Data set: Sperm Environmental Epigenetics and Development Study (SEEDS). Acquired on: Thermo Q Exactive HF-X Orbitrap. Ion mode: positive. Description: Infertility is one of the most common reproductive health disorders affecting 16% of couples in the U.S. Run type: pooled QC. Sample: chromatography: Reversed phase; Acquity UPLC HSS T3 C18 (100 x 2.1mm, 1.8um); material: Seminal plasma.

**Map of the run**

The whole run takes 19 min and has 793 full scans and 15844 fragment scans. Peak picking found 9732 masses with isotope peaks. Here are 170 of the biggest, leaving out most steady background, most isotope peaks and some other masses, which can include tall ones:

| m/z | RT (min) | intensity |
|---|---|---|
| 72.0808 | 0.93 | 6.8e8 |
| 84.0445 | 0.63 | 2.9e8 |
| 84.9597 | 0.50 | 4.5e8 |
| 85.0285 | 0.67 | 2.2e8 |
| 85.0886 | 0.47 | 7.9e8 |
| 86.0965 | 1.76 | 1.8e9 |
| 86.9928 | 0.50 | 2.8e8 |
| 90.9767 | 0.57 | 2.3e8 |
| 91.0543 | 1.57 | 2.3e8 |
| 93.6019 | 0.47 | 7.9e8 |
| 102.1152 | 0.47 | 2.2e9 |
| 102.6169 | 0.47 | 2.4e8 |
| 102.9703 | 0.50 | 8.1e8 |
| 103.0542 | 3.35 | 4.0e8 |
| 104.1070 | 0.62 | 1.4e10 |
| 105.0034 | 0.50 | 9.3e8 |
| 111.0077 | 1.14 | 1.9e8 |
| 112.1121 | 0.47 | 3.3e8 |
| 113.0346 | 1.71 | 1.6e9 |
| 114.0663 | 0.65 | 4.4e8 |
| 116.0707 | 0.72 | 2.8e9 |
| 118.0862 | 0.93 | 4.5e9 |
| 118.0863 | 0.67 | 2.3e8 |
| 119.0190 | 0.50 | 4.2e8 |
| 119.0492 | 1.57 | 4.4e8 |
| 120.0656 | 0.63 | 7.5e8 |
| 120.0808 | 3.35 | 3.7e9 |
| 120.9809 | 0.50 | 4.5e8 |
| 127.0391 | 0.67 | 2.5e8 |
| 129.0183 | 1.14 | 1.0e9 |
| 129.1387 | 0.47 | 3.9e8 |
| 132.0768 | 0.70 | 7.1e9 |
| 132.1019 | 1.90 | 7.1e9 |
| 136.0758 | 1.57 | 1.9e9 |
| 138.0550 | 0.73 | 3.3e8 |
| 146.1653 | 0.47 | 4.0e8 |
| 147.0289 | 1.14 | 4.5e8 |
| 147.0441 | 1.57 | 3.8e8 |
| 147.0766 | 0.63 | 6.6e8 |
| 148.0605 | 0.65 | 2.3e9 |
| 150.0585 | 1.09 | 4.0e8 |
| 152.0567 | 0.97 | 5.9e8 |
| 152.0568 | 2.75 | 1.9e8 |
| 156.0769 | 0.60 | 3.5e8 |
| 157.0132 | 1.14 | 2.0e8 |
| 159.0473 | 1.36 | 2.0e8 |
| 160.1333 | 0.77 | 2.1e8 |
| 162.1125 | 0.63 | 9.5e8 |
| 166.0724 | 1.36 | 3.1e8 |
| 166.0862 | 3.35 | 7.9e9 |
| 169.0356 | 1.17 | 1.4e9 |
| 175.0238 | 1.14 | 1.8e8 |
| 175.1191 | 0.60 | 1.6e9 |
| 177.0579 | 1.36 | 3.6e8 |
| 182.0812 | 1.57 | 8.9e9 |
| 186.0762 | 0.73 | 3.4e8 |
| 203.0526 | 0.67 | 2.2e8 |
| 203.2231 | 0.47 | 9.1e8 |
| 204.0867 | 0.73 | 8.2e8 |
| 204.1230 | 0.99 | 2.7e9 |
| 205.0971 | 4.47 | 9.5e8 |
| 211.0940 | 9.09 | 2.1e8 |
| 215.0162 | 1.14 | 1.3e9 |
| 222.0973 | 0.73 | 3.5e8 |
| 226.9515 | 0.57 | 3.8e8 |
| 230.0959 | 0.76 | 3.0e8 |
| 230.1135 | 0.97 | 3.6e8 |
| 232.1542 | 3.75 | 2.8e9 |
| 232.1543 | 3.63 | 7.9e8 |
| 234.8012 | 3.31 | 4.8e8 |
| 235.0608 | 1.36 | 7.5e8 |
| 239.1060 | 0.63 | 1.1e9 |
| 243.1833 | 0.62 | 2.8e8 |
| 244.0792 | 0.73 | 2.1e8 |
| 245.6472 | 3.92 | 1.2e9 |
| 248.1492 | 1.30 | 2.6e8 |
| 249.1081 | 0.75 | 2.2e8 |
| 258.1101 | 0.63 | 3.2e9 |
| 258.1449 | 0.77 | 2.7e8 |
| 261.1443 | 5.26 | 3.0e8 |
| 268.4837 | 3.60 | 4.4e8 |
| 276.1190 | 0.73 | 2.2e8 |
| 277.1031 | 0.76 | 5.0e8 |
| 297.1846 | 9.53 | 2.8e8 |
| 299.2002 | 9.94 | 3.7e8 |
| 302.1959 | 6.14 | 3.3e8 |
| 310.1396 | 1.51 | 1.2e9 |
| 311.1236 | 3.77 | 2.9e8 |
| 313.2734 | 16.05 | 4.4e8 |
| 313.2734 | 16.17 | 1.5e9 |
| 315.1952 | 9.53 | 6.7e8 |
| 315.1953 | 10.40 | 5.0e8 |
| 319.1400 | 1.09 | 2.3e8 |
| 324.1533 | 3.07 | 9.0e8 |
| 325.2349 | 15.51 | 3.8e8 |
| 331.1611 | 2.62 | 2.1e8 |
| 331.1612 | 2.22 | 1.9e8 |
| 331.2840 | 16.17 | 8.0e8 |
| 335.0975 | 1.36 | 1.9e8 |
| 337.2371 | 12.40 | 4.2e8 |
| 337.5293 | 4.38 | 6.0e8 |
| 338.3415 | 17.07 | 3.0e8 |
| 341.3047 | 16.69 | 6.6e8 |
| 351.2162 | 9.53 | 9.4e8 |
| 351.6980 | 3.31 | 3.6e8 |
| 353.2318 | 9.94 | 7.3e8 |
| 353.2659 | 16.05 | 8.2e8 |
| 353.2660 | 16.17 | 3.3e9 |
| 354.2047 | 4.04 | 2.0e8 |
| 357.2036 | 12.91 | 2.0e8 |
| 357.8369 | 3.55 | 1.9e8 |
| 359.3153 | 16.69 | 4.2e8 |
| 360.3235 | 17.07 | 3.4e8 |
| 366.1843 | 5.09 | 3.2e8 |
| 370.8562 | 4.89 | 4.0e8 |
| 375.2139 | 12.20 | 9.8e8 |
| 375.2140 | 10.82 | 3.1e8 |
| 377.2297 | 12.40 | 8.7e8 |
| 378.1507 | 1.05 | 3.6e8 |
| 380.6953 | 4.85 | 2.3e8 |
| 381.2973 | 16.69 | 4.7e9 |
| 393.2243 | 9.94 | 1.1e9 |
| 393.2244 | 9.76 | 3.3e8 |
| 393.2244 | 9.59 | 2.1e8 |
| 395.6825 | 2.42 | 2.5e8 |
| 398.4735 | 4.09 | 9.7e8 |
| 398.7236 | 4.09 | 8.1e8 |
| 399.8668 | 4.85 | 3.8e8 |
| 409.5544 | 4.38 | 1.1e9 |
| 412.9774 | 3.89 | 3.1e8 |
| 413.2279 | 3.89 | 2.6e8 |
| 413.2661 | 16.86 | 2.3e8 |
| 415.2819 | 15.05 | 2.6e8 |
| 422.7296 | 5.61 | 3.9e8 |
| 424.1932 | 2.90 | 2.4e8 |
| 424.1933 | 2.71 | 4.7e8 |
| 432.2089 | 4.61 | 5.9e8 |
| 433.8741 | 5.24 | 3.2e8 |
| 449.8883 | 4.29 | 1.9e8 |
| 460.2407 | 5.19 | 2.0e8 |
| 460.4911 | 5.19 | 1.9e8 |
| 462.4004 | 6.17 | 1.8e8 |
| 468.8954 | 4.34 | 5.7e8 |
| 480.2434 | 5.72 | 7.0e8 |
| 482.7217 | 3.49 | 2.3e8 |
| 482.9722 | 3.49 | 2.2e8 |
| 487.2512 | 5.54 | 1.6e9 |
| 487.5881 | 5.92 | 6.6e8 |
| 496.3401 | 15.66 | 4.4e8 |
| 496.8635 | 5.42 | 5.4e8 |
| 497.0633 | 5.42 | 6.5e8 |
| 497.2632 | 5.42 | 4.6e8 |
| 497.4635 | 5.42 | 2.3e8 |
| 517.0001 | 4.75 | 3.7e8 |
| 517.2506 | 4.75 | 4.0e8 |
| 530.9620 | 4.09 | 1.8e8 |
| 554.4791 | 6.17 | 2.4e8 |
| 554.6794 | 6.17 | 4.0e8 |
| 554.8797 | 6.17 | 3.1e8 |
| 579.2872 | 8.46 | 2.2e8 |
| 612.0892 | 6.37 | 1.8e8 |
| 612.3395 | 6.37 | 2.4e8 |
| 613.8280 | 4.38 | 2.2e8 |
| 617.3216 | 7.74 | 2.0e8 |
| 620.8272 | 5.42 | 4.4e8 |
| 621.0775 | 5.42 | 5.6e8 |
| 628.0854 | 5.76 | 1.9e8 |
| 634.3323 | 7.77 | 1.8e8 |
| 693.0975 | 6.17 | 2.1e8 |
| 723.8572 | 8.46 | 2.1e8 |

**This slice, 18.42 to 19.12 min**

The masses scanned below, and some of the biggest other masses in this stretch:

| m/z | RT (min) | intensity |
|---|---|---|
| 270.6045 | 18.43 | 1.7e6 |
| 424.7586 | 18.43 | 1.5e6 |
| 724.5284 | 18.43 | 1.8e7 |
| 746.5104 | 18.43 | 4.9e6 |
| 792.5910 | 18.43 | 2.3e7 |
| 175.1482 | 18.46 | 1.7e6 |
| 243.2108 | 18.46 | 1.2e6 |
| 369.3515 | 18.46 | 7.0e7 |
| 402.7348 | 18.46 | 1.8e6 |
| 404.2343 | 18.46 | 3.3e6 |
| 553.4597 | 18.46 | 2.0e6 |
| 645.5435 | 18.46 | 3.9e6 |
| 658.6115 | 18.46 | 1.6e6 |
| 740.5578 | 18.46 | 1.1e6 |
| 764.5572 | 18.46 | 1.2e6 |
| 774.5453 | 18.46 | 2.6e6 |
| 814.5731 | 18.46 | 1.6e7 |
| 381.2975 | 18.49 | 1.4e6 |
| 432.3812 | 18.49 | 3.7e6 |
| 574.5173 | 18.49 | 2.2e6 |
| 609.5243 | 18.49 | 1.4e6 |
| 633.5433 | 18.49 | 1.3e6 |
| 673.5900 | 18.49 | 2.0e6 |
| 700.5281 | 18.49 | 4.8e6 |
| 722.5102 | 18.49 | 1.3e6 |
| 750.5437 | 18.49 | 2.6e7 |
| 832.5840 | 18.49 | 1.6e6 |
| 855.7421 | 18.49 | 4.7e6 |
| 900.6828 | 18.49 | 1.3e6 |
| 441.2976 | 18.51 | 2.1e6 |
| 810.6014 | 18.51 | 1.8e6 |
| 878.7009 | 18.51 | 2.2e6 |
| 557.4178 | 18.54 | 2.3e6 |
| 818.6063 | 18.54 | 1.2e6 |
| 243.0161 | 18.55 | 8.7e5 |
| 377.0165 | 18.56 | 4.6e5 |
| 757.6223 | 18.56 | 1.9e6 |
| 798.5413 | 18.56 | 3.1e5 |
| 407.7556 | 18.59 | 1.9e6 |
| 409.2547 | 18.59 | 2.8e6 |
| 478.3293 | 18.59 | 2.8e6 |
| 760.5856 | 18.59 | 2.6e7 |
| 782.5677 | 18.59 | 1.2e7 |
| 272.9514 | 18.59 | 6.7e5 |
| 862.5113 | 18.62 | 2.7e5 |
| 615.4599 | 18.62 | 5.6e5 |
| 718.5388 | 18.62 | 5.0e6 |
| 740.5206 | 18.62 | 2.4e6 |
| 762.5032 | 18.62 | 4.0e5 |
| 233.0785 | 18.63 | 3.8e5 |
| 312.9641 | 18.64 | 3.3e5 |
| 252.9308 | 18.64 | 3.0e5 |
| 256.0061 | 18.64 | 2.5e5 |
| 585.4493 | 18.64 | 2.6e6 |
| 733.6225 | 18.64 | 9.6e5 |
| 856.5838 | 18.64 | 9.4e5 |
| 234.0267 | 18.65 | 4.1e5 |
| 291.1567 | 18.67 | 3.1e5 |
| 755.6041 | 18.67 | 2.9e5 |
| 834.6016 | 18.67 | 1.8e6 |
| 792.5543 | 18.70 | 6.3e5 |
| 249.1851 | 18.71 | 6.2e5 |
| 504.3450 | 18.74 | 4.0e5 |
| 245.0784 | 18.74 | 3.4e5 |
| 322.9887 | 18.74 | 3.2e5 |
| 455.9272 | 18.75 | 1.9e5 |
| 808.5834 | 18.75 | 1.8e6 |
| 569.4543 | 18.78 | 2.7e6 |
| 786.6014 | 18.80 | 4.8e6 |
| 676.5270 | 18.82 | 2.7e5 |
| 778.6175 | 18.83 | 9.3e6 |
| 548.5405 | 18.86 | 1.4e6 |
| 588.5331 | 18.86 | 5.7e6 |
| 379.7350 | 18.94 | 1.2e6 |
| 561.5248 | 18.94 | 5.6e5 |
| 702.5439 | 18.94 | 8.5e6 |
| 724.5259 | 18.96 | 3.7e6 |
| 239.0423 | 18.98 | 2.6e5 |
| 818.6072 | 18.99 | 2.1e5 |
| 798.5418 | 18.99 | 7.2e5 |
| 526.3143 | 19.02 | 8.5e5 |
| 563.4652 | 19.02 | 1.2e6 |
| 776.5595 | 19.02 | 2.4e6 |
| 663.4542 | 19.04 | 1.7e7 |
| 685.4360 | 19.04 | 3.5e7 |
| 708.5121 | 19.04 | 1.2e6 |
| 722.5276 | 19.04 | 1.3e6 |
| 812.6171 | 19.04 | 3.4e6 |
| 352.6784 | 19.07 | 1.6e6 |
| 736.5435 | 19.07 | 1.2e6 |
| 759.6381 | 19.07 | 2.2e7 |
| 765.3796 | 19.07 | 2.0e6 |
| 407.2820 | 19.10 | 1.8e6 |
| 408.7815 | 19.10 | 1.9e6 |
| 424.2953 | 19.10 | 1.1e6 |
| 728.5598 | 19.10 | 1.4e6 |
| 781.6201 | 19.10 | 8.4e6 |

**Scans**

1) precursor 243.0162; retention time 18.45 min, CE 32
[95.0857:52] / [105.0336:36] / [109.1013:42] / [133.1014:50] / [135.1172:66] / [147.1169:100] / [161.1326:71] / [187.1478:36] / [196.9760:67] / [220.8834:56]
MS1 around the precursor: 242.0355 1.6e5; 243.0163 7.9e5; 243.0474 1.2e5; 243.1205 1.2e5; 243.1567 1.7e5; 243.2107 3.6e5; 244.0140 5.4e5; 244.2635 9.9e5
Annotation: Reads as inorganic or metal-containing ion. A better scan would help confirm this. Estimated probability 0.78. The spectrum may be mixed.

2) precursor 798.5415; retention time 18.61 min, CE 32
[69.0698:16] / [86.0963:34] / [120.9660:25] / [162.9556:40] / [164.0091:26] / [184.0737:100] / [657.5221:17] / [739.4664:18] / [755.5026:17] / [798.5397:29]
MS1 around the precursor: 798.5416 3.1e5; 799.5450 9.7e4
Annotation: The ion is C42H82KNO8P+. Estimated probability 0.96. Likely class: Glycerophospholipids. This ion alone may not settle the call.
Annotated peaks:
69.0698 C5H9+
86.0963 C5H12N+
162.9556 C2H5KO4P+
739.4664 C39H73KO8P+ loss of C3H9N
798.5397 precursor

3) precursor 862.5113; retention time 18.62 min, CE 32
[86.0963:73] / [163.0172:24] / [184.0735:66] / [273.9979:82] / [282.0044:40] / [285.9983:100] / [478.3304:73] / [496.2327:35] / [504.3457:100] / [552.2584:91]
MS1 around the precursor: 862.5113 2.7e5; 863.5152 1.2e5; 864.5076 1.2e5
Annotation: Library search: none. No confident formula. Low-mass fragments fit 86.0963 C5H12N+.

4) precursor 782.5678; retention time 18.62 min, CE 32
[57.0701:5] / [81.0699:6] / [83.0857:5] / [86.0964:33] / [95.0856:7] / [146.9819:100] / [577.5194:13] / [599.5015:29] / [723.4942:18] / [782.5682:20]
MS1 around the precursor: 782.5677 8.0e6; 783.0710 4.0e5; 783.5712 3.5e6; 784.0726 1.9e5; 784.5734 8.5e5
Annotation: The ion is C42H82NNaO8P+. Estimated probability 1.00. Likely class: Glycerophospholipids.
Annotated peaks:
57.0701 C4H9+
81.0699 C6H9+
83.0857 C6H11+
86.0964 C5H12N+
95.0856 C7H11+
146.9819 C2H5NaO4P+
577.5194 C37H69O4+
599.5015 C37H68NaO4+ loss of C5H14NO4P
723.4942 C39H73NaO8P+ loss of C3H9N
782.5682 precursor

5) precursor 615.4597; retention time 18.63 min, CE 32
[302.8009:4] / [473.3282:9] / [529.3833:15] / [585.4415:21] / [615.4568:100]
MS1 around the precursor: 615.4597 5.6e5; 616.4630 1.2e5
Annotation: Ion formula probably C36H64NaO6+. This ion alone may not settle the call.

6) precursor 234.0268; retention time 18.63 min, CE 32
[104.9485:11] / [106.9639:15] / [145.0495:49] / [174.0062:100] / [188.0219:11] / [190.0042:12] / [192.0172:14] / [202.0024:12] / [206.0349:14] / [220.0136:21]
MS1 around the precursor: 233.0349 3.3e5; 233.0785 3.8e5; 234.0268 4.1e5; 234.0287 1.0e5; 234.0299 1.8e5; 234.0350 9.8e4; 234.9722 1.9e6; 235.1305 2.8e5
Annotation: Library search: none. Candidate ion formulas, none certain: C6H9N3O5P+, score 0.09. Mass differences fit C2H4O2 to 174.0062. The spectrum may be mixed.

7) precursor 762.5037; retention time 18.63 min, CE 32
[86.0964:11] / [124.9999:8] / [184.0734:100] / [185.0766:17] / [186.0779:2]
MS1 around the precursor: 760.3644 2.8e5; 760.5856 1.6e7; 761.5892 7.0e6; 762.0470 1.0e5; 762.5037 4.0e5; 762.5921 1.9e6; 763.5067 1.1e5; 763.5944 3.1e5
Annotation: Ion formula probably C41H74NNaO8P+. Estimated probability 0.78. Likely class: Glycerophospholipids. The spectrum may be mixed.
Annotated peaks:
86.0964 C5H12N+

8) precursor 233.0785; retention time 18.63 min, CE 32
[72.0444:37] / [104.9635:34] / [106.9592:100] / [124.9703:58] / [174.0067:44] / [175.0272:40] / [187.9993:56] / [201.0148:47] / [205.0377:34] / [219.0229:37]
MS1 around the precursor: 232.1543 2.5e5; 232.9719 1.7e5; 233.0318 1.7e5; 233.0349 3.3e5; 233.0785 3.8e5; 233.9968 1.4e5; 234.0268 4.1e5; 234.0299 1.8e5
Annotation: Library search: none. No confident formula. Low-mass fragments fit 72.0444 C3H6NO+. The spectrum may be mixed.

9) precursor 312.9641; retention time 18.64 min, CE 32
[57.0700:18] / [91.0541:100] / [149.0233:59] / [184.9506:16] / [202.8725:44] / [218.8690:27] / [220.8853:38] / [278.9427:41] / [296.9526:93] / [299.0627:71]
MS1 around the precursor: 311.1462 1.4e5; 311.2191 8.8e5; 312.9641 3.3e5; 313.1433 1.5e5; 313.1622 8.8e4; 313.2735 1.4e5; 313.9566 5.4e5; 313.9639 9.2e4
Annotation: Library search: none. No confident formula. Low-mass fragments fit 91.0541 C7H7+, 57.0700 C4H9+. Commonly read as 91.0541 (benzyl or tropylium), though other structures fit. The spectrum may be mixed.

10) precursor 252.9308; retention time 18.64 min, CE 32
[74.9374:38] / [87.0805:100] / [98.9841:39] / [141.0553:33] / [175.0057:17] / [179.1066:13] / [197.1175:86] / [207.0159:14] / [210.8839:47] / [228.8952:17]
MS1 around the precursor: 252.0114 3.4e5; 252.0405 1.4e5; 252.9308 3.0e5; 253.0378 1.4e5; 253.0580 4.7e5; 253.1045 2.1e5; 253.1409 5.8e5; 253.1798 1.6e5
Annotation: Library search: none. No confident formula. Mass differences fit C3H6 to 210.8839. The spectrum may be mixed.

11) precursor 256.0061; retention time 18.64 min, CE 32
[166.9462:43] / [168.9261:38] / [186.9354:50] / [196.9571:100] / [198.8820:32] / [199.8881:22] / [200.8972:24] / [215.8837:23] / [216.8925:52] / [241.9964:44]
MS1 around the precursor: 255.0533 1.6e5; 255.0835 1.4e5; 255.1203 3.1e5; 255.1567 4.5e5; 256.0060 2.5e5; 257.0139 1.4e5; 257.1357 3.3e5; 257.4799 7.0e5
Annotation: Reads as inorganic or metal-containing ion. Estimated probability 0.80.

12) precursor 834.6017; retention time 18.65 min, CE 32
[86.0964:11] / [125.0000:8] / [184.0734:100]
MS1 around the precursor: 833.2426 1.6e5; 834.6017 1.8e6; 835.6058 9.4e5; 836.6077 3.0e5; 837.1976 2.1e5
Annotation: Lipid PC 40:6 (C48H84NO8P, [M+H]+); chains and positions are not fixed. Estimated probability 0.98.
Annotated peaks:
86.0964 C5H12N+
125.0000 C2H6O4P+
184.0734 C5H15NO4P+

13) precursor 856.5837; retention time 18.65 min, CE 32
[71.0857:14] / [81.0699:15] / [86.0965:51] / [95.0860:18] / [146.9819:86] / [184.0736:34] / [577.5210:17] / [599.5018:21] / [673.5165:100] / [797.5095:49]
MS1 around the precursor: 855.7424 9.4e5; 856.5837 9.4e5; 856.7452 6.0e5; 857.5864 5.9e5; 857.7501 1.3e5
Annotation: Comes out with scan 12, and the two masses fit one molecule, C48H84NO8P, as [M+H]+ there and [M+Na]+ here. The ion is then C48H84NNaO8P+.
Annotated peaks:
71.0857 C5H11+
81.0699 C6H9+
86.0965 C5H12N+
95.0860 C7H11+
146.9819 C2H5NaO4P+
577.5210 C37H69O4+
797.5095 C45H75NaO8P+ loss of C3H9N

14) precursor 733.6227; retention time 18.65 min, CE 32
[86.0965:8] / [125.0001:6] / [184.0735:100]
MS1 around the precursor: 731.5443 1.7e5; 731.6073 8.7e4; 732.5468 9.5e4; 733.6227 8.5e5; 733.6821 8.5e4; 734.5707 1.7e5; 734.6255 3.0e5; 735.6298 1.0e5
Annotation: C41H86N2O6P+; most likely C41H85N2O6P as [M+H]+. No structure assigned. Estimated probability 0.91. Likely class: Sphingolipids.
Annotated peaks:
86.0965 C5H12N+
125.0001 C2H6O4P+
184.0735 C5H15NO4P+

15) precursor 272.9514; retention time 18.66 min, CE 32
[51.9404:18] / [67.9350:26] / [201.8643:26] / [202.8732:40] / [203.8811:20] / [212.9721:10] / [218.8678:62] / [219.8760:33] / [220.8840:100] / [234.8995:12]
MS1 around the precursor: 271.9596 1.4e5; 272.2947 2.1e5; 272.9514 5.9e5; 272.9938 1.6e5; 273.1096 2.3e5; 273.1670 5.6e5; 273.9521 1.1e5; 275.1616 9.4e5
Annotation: Reads as inorganic or metal-containing ion. Estimated probability 0.80. The spectrum may be mixed.

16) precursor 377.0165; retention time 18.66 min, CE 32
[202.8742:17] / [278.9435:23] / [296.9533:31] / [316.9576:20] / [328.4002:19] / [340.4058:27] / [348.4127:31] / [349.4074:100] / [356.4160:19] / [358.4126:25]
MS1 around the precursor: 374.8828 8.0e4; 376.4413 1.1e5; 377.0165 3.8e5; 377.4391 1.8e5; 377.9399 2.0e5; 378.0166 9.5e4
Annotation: Reads as inorganic or metal-containing ion. A better scan would help confirm this. Estimated probability 0.78.

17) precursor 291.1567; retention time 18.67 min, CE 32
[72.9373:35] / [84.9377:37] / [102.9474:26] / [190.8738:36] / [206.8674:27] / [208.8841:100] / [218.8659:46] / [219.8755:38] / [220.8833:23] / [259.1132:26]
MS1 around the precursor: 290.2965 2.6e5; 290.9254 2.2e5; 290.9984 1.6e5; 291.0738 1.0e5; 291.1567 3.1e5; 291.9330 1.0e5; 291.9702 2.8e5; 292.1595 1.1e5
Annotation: Reads as inorganic or metal-containing ion. Estimated probability 0.80. The spectrum may be mixed.

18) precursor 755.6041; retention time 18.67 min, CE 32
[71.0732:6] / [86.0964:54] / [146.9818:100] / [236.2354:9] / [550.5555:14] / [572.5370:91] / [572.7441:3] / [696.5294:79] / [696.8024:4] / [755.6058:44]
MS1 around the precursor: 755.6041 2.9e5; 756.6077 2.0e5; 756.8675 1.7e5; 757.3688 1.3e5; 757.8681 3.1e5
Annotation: C41H85N2NaO6P+; most likely C41H85N2O6P as [M+Na]+. No structure assigned. Estimated probability 0.89. Likely class: Sphingolipids.
Annotated peaks:
86.0964 C5H12N+
146.9818 C2H5NaO4P+
236.2354 C14H31NNa+
550.5555 C36H72NO2+
572.5370 C36H71NNaO2+ loss of C5H14NO4P
696.5294 C38H76NNaO6P+ loss of C3H9N
755.6058 precursor

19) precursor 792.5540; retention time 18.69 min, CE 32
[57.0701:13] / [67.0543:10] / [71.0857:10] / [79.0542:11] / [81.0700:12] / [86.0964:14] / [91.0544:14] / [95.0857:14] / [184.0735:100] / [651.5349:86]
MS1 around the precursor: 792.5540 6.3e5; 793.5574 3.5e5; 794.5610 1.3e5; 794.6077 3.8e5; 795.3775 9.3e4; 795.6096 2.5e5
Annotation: Ion formula probably C45H79NO8P+. Estimated probability 0.85.
Annotated peaks:
57.0701 C4H9+
67.0543 C5H7+
71.0857 C5H11+
79.0542 C6H7+
81.0700 C6H9+
86.0964 C5H12N+
91.0544 C7H7+
95.0857 C7H11+
184.0735 C5H15NO4P+
651.5349 C43H71O4+ loss of C2H8NO4P

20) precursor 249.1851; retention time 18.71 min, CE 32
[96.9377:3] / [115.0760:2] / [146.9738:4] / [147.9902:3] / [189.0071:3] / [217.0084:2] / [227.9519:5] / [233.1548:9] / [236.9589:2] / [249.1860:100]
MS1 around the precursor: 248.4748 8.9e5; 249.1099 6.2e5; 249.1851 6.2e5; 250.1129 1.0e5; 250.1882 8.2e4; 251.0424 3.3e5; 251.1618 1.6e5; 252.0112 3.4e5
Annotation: Ion formula probably C16H25O2+. This spectrum alone may not be enough to confirm it. The spectrum may be mixed.

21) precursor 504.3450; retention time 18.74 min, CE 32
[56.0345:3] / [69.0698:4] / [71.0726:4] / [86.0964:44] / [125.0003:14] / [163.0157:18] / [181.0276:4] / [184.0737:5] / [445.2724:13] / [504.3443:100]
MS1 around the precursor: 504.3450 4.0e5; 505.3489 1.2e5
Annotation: Ion formula probably C26H51NO6P+. Estimated probability 0.84. Likely class: Glycerophospholipids.
Annotated peaks:
69.0698 C5H9+
86.0964 C5H12N+
125.0003 C2H6O4P+
163.0157 C5H8O4P+
184.0737 C5H15NO4P+
445.2724 C23H42O6P+ loss of C3H9N
504.3443 precursor

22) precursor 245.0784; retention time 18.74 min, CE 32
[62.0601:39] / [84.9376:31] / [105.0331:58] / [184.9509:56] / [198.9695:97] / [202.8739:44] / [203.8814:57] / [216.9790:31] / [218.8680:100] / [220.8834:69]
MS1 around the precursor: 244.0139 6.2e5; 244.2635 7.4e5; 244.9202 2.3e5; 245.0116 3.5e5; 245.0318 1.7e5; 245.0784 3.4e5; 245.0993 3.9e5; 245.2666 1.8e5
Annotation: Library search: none. No confident formula. Low-mass fragments fit 62.0601 C2H8NO+. The spectrum may be mixed.

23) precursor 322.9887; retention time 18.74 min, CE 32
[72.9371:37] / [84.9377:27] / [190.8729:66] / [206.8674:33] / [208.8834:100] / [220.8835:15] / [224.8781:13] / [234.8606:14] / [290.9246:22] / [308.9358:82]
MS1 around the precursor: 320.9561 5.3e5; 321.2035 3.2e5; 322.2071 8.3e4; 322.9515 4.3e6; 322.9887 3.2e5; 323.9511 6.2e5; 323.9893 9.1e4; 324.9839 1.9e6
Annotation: Reads as inorganic or metal-containing ion. Estimated probability 0.80. The spectrum may be mixed.

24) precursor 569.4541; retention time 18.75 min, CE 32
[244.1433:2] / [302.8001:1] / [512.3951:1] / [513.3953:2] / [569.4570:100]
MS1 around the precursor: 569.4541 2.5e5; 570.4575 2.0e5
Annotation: The ion is C35H62NaO4+. This ion alone may not settle the call.

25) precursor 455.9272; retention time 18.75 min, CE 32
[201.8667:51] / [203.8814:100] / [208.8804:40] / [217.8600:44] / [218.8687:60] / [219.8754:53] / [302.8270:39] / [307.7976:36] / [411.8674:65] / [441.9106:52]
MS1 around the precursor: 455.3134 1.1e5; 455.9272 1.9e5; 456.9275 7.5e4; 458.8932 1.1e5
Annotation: Reads as inorganic or metal-containing ion. Estimated probability 0.80.

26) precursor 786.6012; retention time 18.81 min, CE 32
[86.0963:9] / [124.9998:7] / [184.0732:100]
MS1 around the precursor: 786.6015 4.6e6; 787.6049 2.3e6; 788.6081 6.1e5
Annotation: The ion is C44H85NO8P+. Estimated probability 1.00.
Annotated peaks:
86.0963 C5H12N+
124.9998 C2H6O4P+
184.0732 C5H15NO4P+

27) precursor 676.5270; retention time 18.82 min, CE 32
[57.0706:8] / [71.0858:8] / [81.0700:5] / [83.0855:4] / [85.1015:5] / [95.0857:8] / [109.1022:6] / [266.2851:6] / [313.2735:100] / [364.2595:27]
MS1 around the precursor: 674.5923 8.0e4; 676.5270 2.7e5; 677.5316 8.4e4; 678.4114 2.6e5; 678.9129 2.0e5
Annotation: The ion is C37H75NO7P+. Estimated probability 0.99. Likely class: Glycerophospholipids.
Annotated peaks:
57.0706 C4H9+
71.0858 C5H11+
81.0700 C6H9+
83.0855 C6H11+
85.1015 C6H13+
95.0857 C7H11+
109.1022 C8H13+
266.2851 C18H36N+
313.2735 C19H37O3+

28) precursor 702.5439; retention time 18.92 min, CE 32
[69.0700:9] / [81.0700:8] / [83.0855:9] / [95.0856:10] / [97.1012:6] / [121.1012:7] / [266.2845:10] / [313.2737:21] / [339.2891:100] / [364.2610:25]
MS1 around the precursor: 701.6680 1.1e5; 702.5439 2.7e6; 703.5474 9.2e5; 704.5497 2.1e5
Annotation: The ion is C39H77NO7P+. Estimated probability 1.00.
Annotated peaks:
69.0700 C5H9+
81.0700 C6H9+
83.0855 C6H11+
95.0856 C7H11+
97.1012 C7H13+
121.1012 C9H13+
266.2845 C18H36N+
313.2737 C19H37O3+
339.2891 C21H39O3+
364.2610 C18H39NO4P+

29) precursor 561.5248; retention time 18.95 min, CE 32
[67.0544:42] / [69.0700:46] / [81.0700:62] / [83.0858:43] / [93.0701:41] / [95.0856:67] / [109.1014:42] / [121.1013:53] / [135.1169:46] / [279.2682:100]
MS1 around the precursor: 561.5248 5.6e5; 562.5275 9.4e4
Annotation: Ion formula probably C37H69O3+. Estimated probability 0.70.
Annotated peaks:
67.0544 C5H7+
69.0700 C5H9+
81.0700 C6H9+
83.0858 C6H11+
93.0701 C7H9+
95.0856 C7H11+
109.1014 C8H13+
121.1013 C9H13+
135.1169 C10H15+
279.2682 C19H35O+

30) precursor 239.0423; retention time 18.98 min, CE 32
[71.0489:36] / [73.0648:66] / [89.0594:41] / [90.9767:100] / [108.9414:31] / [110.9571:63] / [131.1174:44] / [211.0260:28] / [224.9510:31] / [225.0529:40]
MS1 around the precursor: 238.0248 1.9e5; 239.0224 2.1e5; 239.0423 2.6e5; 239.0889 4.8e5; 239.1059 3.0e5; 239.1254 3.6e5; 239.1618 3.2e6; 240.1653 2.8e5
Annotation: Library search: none. No confident formula. Low-mass fragments fit 89.0594 C4H9O2+, 73.0648 C4H9O+, 71.0489 C4H7O+. Commonly read as 89.0594 (polyethylene glycol unit), though other structures fit. The spectrum may be mixed.

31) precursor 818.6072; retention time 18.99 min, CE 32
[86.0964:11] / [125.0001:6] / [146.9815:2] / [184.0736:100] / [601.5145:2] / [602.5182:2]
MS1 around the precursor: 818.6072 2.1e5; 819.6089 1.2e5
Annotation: C48H85NO7P+; most likely C48H84NO7P as [M+H]+. No structure assigned. Estimated probability 0.90. Likely class: Glycerophospholipids.
Annotated peaks:
86.0964 C5H12N+
125.0001 C2H6O4P+
184.0736 C5H15NO4P+

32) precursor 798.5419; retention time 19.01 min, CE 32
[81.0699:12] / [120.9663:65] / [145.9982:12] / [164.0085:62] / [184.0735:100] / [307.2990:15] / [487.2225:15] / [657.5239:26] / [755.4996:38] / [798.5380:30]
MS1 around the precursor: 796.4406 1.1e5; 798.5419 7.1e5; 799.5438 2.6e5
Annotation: The ion is C45H78NNaO7P+. Estimated probability 0.94. Likely class: Glycerophospholipids.
Annotated peaks:
81.0699 C6H9+
145.9982 C2H6NNaO3P+
164.0085 C2H8NNaO4P+
307.2990 C21H39O+
487.2225 C25H37NaO6P+
755.4996 C43H73NaO7P+ loss of C2H5N
798.5380 precursor

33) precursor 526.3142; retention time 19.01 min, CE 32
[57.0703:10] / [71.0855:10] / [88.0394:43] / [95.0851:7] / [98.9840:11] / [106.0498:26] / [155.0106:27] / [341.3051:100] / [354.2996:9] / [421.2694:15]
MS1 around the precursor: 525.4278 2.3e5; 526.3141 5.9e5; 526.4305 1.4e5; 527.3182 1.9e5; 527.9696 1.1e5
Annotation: Level 3: C24H48NO9P | [M+H]+ | LPS 18:0 or isomer. Branching and the place of the chain on the backbone are not determined.
Annotated peaks:
95.0851 C7H11+
98.9840 H4O4P+
106.0498 C3H8NO3+
155.0106 C3H8O5P+
341.3051 C21H41O3+ loss of C3H8NO6P
354.2996 C21H40NO3+ loss of C3H9O6P

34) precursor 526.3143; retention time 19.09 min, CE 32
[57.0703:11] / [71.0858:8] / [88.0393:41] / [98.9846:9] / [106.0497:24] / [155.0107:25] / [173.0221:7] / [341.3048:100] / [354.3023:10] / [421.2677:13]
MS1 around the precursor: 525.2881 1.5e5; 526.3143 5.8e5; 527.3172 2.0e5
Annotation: Level 3: C24H48NO9P | [M+H]+ | LPS 18:0 or isomer. (lysophosphatidylserine).
Annotated peaks:
98.9846 H4O4P+
106.0497 C3H8NO3+
155.0107 C3H8O5P+
173.0221 C3H10O6P+
341.3048 C21H41O3+ loss of C3H8NO6P

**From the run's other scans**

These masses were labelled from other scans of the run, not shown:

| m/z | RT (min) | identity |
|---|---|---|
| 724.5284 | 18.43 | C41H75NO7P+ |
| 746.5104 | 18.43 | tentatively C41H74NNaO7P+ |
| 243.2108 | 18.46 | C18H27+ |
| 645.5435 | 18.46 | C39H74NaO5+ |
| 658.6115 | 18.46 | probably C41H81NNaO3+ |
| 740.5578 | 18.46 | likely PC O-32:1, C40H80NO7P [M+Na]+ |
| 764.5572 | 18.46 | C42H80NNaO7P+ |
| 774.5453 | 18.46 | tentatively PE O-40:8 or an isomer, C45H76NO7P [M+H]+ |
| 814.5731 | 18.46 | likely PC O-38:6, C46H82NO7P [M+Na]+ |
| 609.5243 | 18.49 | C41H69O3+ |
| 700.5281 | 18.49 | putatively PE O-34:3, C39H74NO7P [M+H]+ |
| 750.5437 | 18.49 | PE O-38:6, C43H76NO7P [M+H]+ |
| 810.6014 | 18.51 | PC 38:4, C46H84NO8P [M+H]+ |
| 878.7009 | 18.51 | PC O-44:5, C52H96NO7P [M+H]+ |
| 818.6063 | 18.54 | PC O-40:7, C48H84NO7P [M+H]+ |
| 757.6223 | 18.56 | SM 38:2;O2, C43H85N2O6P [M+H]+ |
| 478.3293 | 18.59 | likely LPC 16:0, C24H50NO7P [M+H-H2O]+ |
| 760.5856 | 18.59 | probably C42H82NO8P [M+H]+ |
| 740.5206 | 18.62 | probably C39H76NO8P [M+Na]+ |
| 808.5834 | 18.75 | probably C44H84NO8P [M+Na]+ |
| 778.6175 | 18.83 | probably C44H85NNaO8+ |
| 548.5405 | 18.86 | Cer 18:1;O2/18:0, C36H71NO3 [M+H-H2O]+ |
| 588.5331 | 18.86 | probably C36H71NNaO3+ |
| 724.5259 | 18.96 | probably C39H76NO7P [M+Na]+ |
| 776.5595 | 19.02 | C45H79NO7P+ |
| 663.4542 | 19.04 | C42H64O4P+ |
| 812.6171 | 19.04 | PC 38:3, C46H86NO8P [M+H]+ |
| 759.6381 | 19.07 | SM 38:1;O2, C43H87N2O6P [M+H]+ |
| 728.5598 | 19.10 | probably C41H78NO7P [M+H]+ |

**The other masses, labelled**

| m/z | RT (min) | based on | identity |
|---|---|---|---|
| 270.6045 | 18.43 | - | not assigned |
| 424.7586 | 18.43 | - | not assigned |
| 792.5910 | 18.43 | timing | probably [M+H]+ of the molecule that gives 814.5731 (likely PC O-38:6) |
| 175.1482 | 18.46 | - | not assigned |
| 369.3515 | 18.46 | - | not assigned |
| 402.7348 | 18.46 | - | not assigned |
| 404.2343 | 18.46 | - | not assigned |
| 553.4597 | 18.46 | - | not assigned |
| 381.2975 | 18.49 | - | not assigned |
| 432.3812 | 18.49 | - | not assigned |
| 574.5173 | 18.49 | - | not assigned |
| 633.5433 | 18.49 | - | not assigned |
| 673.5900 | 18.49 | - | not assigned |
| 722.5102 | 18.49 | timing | probably [M+Na]+ of the molecule that gives 700.5281 (putatively PE O-34:3) |
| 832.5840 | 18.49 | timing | probably [M+Na]+ of the molecule that gives 810.6014 (PC 38:4) |
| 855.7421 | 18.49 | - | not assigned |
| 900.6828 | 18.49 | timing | probably [M+Na]+ of the molecule that gives 878.7009 (PC O-44:5) |
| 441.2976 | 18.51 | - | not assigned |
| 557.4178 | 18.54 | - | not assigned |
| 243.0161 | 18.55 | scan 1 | probably an inorganic or metal-containing ion |
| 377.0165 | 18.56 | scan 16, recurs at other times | probably an inorganic or metal-containing ion (perhaps background, or a peak's tail) |
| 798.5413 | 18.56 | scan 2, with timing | probably [M+K]+ of the molecule that gives 760.5856 (C42H82NO8P) |
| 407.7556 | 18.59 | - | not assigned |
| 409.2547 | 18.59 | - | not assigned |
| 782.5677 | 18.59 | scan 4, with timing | probably [M+Na]+ of the molecule that gives 760.5856 (C42H82NO8P) |
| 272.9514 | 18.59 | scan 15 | probably an inorganic or metal-containing ion |
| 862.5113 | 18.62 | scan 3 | not assigned |
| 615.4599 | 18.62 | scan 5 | tentatively C36H64NaO6+ |
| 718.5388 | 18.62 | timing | probably [M+H]+ of the molecule that gives 740.5206 (C39H76NO8P) |
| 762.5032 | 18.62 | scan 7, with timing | tentatively C41H74NNaO8P+ (the spectrum may be mixed), though it may just be [M+2Na-H]+ of the molecule that gives 740.5206 (C39H76NO8P) |
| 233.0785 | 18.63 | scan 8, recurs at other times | not assigned (perhaps background, or a peak's tail) |
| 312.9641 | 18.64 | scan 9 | not assigned |
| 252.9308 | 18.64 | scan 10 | not assigned |
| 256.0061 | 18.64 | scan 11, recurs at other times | probably an inorganic or metal-containing ion (perhaps background, or a peak's tail) |
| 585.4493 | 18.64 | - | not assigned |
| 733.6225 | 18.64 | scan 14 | probably C41H85N2O6P [M+H]+ |
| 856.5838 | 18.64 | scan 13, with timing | probably [M+Na]+ of the molecule that gives 834.6016 (PC 40:6) |
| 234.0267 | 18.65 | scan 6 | not assigned |
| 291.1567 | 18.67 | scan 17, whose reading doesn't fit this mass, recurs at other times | not assigned (perhaps background, or a peak's tail) |
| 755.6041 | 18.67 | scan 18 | probably C41H85N2O6P [M+Na]+ |
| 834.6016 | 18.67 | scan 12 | PC 40:6, C48H84NO8P [M+H]+ |
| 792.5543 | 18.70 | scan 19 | tentatively C45H79NO8P+ |
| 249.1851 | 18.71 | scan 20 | tentatively C16H25O2+ (the spectrum may be mixed) |
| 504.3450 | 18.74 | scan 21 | tentatively C26H51NO6P+ |
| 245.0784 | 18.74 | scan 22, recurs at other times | not assigned (perhaps background, or a peak's tail) |
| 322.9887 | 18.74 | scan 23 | probably an inorganic or metal-containing ion |
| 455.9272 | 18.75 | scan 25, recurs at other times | probably an inorganic or metal-containing ion (perhaps background, or a peak's tail) |
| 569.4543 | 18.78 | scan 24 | probably C35H62NaO4+ |
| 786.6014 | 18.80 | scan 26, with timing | probably [M+H]+ of the molecule that gives 808.5834 (C44H84NO8P) |
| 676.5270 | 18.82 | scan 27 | C37H75NO7P+ |
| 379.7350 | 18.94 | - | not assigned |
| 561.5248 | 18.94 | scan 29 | tentatively C37H69O3+ |
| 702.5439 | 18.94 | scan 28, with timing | probably [M+H]+ of the molecule that gives 724.5259 (C39H76NO7P) |
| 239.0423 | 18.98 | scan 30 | not assigned |
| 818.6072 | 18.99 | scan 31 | probably C48H84NO7P [M+H]+ |
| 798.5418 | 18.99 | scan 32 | C45H78NNaO7P+ |
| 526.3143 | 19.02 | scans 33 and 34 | tentatively LPS 18:0 or an isomer, C24H48NO9P [M+H]+ |
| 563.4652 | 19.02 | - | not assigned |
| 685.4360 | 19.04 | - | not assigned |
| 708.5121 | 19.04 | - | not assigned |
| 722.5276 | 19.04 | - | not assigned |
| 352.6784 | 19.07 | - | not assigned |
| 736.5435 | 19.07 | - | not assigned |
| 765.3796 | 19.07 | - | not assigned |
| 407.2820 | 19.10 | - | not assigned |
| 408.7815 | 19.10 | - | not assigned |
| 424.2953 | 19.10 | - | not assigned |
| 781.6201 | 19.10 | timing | probably [M+Na]+ of the molecule that gives 759.6381 (SM 38:1;O2) |

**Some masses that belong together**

- At 18.46 min, 2 masses probably come from one molecule, likely PC O-38:6 (C46H82NO7P): 814.5731 [M+Na]+ and 792.5910 [M+H]+.
- At 18.49 min, 2 masses probably come from one molecule, putatively PE O-34:3 (C39H74NO7P): 700.5281 [M+H]+ and 722.5102 [M+Na]+.
- At 18.51 min, 2 masses probably come from one molecule, PC O-44:5 (C52H96NO7P): 878.7009 [M+H]+ and 900.6828 [M+Na]+.
- At 18.51 min, 2 masses probably come from one molecule, PC 38:4 (C46H84NO8P): 810.6014 [M+H]+ and 832.5840 [M+Na]+.
- At 18.59 min, 3 masses probably come from one molecule, C42H82NO8P: 760.5856 [M+H]+, 782.5677 [M+Na]+ and 798.5413 [M+K]+.
- At 18.62 min, 2 masses probably come from one molecule, C39H76NO8P: 740.5206 [M+Na]+ and 718.5388 [M+H]+.
- At 18.67 min, 2 masses probably come from one molecule, PC 40:6 (C48H84NO8P): 834.6016 [M+H]+ and 856.5838 [M+Na]+.
- At 18.75 min, 2 masses probably come from one molecule, C44H84NO8P: 808.5834 [M+Na]+ and 786.6014 [M+H]+.
- At 18.96 min, 2 masses probably come from one molecule, C39H76NO7P: 724.5259 [M+Na]+ and 702.5439 [M+H]+.
- At 19.07 min, 2 masses probably come from one molecule, SM 38:1;O2 (C43H87N2O6P): 759.6381 [M+H]+ and 781.6201 [M+Na]+.